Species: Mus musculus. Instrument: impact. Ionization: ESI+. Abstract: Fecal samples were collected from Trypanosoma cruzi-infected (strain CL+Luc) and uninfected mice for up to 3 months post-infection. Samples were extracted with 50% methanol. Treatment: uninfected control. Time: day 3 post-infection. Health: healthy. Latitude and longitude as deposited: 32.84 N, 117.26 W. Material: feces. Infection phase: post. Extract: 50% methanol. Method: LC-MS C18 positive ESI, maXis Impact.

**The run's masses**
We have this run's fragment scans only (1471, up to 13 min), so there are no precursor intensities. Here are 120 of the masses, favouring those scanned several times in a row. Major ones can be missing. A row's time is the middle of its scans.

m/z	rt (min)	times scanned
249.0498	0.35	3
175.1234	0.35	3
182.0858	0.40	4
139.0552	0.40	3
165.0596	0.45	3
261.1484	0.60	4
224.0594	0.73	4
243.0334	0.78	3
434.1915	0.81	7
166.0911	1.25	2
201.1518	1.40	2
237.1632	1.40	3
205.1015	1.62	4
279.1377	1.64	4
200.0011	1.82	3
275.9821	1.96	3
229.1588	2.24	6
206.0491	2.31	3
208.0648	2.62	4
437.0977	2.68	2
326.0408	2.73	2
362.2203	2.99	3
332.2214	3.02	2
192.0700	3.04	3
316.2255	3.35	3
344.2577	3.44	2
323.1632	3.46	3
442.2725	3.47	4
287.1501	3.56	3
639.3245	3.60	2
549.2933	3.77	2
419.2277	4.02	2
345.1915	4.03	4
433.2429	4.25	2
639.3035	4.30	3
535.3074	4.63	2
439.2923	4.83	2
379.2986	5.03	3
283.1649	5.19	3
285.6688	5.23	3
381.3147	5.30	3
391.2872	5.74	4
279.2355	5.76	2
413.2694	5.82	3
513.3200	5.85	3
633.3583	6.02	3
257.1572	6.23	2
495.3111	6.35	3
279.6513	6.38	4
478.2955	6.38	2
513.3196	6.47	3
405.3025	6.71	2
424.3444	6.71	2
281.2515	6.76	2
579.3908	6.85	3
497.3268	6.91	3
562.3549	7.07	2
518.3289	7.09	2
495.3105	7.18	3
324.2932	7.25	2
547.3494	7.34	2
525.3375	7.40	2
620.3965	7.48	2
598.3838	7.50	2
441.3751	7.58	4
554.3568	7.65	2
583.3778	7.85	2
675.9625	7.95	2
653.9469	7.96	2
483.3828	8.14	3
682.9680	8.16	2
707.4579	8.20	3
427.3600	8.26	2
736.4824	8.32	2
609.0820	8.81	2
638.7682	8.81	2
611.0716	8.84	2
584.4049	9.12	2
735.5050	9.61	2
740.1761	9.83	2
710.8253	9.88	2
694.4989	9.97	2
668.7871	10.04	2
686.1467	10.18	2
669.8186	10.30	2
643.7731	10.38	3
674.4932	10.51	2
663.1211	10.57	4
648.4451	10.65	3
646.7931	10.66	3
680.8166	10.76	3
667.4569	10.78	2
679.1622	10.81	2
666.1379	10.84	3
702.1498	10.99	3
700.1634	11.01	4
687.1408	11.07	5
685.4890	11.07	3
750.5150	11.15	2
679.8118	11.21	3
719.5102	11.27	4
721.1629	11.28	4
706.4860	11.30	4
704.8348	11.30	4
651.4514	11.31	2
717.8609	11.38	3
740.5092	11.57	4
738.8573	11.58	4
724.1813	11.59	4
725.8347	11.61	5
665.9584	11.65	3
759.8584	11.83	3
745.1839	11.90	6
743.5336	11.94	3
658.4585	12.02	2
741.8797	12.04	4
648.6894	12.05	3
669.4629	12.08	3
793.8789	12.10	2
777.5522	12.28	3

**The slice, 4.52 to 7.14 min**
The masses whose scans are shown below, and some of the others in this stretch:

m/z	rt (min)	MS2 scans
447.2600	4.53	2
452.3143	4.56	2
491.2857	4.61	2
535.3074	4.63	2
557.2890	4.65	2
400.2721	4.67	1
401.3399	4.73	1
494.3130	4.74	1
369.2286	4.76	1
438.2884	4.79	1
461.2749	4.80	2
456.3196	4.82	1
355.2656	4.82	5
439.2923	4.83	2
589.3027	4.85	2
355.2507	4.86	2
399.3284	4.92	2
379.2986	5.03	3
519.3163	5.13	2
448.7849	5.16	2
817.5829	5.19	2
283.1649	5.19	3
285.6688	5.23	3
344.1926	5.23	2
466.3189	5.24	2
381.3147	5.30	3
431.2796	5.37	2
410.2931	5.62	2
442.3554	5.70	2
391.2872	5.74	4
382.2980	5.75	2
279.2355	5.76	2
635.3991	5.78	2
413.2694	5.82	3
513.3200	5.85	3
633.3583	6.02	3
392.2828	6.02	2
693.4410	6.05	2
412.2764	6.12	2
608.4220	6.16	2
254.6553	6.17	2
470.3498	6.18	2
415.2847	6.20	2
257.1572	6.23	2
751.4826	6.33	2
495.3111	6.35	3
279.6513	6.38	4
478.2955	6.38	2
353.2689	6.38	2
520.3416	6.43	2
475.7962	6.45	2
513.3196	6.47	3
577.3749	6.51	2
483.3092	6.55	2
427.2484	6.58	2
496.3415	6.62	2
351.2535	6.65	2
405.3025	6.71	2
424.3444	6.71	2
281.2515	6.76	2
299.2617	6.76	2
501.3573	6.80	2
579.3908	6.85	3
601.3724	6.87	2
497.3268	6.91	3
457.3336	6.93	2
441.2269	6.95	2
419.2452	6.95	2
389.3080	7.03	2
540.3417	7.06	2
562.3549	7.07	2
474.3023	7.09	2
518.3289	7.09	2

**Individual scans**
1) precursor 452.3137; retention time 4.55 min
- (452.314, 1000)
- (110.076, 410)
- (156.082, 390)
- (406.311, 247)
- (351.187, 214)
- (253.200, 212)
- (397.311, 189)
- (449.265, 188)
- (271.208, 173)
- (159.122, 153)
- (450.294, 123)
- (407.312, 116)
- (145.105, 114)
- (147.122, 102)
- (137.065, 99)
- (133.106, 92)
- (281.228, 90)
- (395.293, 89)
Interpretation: The ion is C24H42N3O5+. This scan alone may not settle the call.

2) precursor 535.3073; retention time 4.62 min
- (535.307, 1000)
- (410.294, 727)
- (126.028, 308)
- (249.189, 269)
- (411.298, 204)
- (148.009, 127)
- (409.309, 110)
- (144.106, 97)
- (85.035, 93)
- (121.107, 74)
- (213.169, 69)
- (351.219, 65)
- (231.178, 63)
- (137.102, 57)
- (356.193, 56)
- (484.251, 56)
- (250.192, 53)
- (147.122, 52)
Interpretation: Ion formula probably C25H47N2O8S+.
Peaks: 535.307 C25H47N2O8S+ precursor | 356.193 C18H30NO4S+ | 351.219 C20H31O5+ | 249.189 C13H29O2S+ | 231.178 C13H27OS+ | 213.169 C13H25S+ | 147.122 C8H19S+
Structure candidates for C25H46N2O8S [M+H]+, most likely first: C[N+](C)(C)CC(CC(=O)[O-])OC(=O)CCCCCCCC=CCCCCCC(=O)NCCS(=O)(=O)O (in silico) (0.22) | not listed (0.78)

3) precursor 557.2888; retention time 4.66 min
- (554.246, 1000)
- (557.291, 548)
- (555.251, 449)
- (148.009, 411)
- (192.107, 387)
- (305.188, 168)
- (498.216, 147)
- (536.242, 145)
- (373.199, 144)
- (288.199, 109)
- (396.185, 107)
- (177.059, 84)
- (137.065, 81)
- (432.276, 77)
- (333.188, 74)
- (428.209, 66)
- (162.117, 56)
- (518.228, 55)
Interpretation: Ion formula probably C25H46N2NaO8S+. This ion alone may not settle the call.

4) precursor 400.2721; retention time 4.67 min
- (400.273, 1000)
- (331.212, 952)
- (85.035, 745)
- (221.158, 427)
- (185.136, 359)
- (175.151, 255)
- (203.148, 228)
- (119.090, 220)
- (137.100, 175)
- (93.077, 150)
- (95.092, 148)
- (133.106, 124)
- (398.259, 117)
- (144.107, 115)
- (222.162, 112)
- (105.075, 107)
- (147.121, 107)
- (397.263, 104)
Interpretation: The ion is C21H38NO6+. Some main peaks are unassigned, so the spectrum may be mixed.

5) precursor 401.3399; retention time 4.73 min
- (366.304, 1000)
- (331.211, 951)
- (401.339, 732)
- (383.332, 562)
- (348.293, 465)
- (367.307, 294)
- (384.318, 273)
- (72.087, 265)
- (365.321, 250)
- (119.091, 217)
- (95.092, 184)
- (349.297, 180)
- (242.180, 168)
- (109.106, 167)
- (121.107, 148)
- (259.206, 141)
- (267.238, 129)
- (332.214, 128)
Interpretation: C22H45N2O4+; most likely C22H44N2O4 as [M+H]+. No structure assigned.

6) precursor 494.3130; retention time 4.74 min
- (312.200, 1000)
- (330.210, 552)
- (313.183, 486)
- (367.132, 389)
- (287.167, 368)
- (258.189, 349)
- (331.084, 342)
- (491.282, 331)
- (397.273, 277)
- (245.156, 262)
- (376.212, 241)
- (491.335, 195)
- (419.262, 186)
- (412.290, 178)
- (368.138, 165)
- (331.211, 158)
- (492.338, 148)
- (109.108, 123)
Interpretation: Ion formula probably C27H44NO7+. The call may need more than this one scan.

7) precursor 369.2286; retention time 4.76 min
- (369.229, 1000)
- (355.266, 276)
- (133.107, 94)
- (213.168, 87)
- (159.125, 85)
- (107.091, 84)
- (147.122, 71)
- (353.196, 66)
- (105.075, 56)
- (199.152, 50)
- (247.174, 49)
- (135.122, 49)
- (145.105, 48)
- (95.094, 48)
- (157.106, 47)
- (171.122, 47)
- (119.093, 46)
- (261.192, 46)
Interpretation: Ion formula probably C18H34NaO6+. This ion alone may not settle the call.

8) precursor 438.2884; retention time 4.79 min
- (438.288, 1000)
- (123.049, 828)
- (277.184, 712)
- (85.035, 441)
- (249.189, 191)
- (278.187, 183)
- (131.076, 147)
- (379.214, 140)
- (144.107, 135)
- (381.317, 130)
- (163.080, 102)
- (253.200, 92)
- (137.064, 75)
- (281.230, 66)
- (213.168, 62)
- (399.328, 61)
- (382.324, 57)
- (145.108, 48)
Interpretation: Ion formula probably C24H40NO6+. This scan alone may not settle the call.

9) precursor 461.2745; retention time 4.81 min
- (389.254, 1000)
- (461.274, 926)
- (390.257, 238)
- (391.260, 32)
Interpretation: C21H42NaO9+; most likely C21H42O9 as [M+Na]+. No structure assigned.
Structure candidates for C21H42O9 [M+Na]+, most likely first: CC(O)COC(C)COC(C)COC(C)COC(C)COC(C)COCCC(=O)O (0.24) | CC(O)COC(C)COC(C)COC(C)COC(C)COC(C)COC(C)C(=O)O (in silico) (0.11) | not listed (0.65)

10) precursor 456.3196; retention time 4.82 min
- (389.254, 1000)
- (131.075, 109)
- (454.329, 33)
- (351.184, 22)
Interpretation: Comes out with scan 9, and together they fit one molecule, C21H42O9, as [M+Na]+ there and [M+NH4]+ here. So this ion is probably C21H46NO9+.

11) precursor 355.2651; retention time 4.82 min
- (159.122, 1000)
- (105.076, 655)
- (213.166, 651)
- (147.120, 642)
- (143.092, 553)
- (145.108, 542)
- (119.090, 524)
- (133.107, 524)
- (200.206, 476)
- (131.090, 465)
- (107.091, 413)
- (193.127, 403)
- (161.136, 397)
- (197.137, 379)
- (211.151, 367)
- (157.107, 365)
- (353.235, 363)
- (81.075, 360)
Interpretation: Ion formula probably C24H35O2+.

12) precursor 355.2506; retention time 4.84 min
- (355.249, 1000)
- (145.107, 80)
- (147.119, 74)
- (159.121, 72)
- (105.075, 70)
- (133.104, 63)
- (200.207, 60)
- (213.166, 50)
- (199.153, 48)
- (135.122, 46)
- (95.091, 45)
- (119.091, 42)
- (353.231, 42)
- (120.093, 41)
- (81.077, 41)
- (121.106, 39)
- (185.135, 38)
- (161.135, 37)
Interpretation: Ion formula probably C20H35O5+.

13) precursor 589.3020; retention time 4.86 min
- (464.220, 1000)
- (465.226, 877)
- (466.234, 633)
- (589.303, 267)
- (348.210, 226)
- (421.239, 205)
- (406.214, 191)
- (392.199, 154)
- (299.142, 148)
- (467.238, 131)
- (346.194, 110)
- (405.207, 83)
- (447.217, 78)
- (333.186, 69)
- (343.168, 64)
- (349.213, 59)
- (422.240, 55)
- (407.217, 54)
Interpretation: C33H41N4O6+; most likely C33H40N4O6 as [M+H]+. No structure assigned. Class: Tetrapyrroles and derivatives.
Peaks: 589.303 C33H41N4O6+ precursor | 466.234 C26H32N3O5+ | 465.226 C28H33O6+ | 464.220 C26H30N3O5+ | 447.217 C28H31O5+ | 406.214 C24H28N3O3+ | 392.199 C23H26N3O3+ | 348.210 C22H26N3O+ | 346.194 C22H24N3O+
Structure candidates for C33H40N4O6 [M+H]+, most likely first: CC=C1C(=CC2=NC(=Cc3[nH]c(CC4NC(=O)C(CC)=C4C)c(C)c3CCC(=O)O)C(CCC(=O)O)=C2C)NC(=O)C1C (in silico) (0.13) | not listed (0.87)

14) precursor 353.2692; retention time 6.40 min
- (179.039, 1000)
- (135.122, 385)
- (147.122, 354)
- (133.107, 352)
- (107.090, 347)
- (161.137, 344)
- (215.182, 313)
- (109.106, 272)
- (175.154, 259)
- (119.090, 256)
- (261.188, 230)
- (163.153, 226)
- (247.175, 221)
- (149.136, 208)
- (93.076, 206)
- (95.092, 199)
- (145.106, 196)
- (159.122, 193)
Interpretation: Ion formula probably C21H37O4+. This scan alone may not settle the call. Some main peaks are unassigned, so the spectrum may be mixed.

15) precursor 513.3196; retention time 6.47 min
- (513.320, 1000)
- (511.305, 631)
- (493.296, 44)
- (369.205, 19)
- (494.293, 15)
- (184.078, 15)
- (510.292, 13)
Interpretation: Tentative formulas, best first: C26H45N2O8+, score 0.20.

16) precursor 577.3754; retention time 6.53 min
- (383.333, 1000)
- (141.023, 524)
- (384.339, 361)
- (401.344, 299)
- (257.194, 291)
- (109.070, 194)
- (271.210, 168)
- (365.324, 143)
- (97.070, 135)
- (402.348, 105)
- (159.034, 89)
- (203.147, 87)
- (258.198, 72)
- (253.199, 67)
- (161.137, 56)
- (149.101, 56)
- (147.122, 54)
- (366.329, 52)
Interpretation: C33H53O8+; most likely C33H52O8 as [M+H]+. No structure assigned. Class: Steroids and steroid derivatives.
Peaks: 401.344 C27H45O2+ | 383.333 C27H43O+ | 365.324 C27H41+ | 271.210 C19H27O+ | 257.194 C18H25O+ | 253.199 C19H25+

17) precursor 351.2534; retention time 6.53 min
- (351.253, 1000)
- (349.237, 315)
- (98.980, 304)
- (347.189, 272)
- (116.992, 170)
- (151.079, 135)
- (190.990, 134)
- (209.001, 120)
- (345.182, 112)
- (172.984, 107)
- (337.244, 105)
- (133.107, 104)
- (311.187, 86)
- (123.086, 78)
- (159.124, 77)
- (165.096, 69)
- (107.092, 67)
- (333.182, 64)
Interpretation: The ion is C19H36NaO4+. This ion alone may not settle the call. Some main peaks are unassigned, so the spectrum may be mixed.

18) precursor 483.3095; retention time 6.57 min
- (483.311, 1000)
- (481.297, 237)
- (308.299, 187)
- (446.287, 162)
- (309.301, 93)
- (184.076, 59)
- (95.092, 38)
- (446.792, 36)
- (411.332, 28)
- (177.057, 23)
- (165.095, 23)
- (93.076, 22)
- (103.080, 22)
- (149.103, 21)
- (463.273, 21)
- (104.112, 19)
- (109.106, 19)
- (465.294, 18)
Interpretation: Ion formula probably C28H44NaO5+. This ion alone may not settle the call.

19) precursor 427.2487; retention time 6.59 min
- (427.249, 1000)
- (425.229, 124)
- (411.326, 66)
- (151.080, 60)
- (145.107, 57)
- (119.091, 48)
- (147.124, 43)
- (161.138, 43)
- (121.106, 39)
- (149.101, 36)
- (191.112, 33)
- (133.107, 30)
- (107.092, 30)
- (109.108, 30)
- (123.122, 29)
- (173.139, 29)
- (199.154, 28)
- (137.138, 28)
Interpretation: Ion formula probably C24H36NaO5+. This scan alone may not settle the call.

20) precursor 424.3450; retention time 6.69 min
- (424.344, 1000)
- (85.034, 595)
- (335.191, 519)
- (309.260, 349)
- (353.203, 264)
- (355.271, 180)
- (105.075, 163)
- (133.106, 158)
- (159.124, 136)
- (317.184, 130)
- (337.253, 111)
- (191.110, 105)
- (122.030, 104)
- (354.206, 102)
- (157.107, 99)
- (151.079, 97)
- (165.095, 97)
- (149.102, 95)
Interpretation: Ion formula probably C25H46NO4+. This scan alone may not settle the call. Some main peaks are unassigned, so the spectrum may be mixed.

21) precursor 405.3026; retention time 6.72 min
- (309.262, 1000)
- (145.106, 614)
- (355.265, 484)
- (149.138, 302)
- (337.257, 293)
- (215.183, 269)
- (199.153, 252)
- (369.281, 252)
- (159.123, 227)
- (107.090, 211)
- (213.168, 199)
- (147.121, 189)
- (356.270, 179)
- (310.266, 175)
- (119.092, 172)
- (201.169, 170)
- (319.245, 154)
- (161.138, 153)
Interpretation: The ion is C25H41O4+. This scan alone may not settle the call. Some main peaks are unassigned, so the spectrum may be mixed.

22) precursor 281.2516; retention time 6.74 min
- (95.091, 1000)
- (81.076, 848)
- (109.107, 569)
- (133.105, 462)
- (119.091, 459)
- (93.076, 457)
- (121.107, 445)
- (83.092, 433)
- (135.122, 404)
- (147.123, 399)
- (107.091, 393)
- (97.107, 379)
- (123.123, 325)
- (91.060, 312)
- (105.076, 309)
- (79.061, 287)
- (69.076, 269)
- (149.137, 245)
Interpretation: The ion is C18H33O2+. Some main peaks are unassigned, so the spectrum may be mixed.

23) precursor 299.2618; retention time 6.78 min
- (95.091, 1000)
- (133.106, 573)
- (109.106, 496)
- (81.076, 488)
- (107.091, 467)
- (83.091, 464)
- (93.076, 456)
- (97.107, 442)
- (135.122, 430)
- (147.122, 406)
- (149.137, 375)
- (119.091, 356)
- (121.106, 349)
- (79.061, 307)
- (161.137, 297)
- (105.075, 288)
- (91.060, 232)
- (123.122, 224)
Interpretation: The ion is C18H35O3+. This ion alone may not settle the call. Some main peaks are unassigned, so the spectrum may be mixed.

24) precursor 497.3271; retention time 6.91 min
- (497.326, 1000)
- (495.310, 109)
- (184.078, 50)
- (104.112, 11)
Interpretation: Ion formula probably C29H46NaO5+. This scan alone may not settle the call.

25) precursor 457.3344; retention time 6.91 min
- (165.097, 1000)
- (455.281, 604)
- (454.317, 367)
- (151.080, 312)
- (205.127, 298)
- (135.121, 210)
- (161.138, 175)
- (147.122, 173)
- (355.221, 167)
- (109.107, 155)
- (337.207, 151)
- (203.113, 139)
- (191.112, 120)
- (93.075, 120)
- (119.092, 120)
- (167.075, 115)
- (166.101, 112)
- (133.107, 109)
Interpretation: Ion formula probably C29H45O4+. This scan alone may not settle the call. Some main peaks are unassigned, so the spectrum may be mixed.

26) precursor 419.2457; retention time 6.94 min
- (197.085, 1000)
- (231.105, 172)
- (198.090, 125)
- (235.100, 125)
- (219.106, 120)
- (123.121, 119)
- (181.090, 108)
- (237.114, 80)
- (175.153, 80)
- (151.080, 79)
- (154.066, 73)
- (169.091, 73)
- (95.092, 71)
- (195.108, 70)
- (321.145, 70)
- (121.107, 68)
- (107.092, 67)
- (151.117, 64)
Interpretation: Ion formula probably C24H35O6+. This scan alone may not settle the call. Some main peaks are unassigned, so the spectrum may be mixed.

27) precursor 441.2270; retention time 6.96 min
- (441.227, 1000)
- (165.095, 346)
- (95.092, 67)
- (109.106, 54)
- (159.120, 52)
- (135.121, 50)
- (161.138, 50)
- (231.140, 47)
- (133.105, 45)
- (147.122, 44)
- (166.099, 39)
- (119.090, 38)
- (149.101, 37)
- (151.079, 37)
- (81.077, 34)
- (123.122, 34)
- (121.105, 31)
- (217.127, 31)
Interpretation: The ion is C24H34NaO6+. This scan alone may not settle the call.

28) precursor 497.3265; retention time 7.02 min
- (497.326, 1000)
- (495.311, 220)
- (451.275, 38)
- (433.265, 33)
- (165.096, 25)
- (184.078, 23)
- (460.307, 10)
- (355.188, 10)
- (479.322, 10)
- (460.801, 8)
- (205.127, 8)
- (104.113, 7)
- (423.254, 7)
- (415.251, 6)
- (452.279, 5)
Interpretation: Ion formula probably C29H46NaO5+. This scan alone may not settle the call.

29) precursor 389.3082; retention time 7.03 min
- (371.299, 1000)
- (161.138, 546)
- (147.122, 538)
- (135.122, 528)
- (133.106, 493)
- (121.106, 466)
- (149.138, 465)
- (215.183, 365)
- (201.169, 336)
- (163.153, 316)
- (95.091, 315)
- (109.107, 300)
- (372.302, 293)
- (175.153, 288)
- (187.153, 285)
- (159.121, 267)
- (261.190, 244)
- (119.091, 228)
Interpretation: The ion is C25H41O3+. This scan alone may not settle the call. Some main peaks are unassigned, so the spectrum may be mixed.

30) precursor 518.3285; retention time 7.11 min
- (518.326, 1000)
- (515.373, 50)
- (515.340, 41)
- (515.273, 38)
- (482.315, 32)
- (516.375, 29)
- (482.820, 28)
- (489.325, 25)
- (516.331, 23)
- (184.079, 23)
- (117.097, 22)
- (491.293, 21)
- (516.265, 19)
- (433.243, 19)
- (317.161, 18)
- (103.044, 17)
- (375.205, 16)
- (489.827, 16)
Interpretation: Ion formula probably C26H49NO7P+. This scan alone may not settle the call.

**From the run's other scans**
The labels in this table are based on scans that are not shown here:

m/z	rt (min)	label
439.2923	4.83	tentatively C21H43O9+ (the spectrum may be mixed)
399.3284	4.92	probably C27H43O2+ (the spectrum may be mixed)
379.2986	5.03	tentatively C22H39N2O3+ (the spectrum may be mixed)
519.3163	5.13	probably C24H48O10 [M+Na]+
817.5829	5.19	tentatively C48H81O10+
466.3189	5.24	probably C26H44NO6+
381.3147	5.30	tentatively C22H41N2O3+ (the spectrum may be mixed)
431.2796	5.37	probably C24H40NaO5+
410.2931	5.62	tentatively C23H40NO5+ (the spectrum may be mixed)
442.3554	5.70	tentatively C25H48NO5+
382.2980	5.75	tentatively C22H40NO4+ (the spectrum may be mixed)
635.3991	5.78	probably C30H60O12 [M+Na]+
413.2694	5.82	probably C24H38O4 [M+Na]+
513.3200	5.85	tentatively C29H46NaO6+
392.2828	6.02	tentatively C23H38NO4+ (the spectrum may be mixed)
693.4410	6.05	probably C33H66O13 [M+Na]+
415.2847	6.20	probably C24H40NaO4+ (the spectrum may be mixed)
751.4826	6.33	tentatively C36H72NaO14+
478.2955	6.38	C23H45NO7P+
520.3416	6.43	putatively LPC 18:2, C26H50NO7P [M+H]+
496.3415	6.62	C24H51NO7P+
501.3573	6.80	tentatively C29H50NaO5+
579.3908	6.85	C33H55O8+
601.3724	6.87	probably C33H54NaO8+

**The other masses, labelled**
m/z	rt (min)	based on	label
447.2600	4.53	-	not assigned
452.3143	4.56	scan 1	probably C24H42N3O5+
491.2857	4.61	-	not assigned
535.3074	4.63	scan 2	tentatively C25H47N2O8S+
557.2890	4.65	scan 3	tentatively C25H46N2NaO8S+
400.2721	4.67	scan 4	probably C21H38NO6+ (the spectrum may be mixed)
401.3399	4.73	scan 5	probably C22H44N2O4 [M+H]+
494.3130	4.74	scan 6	tentatively C27H44NO7+
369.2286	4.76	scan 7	tentatively C18H34NaO6+
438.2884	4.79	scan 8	tentatively C24H40NO6+
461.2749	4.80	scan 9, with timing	probably [M+Na]+ of the molecule that gives 456.3196 (C21H42O9)
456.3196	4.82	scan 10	probably C21H42O9 [M+NH4]+
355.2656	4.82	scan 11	tentatively C24H35O2+
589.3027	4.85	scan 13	probably C33H40N4O6 [M+H]+
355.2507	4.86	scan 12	tentatively C20H35O5+
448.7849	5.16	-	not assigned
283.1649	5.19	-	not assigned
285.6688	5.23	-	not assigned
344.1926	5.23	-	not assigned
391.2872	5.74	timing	probably [M+H]+ of the molecule that gives 413.2694 (C24H38O4)
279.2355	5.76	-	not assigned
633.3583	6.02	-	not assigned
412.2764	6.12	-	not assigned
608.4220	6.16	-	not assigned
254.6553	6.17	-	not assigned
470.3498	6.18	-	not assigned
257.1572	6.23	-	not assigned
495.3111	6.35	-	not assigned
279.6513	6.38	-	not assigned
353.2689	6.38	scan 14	tentatively C21H37O4+ (the spectrum may be mixed)
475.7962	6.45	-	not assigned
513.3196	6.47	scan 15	not assigned
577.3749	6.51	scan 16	probably C33H52O8 [M+H]+
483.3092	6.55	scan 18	tentatively C28H44NaO5+
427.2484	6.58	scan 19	tentatively C24H36NaO5+
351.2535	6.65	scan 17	probably C19H36NaO4+ (the spectrum may be mixed)
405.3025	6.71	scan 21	probably C25H41O4+ (the spectrum may be mixed)
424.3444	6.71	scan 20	tentatively C25H46NO4+ (the spectrum may be mixed)
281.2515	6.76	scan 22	probably C18H33O2+ (the spectrum may be mixed)
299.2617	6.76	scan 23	probably C18H35O3+ (the spectrum may be mixed)
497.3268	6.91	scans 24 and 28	tentatively C29H46NaO5+
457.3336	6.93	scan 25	tentatively C29H45O4+ (the spectrum may be mixed)
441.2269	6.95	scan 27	probably C24H34NaO6+
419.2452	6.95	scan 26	tentatively C24H35O6+ (the spectrum may be mixed)
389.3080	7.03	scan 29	probably C25H41O3+ (the spectrum may be mixed)
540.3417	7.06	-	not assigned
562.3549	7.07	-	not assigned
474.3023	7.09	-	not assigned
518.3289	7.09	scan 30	tentatively C26H49NO7P+

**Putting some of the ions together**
- At 4.82 min, 2 masses probably come from one molecule, C21H42O9: 456.3196 [M+NH4]+ and 461.2749 [M+Na]+.
- At 5.82 min, 2 masses probably come from one molecule, C24H38O4: 413.2694 [M+Na]+ and 391.2872 [M+H]+.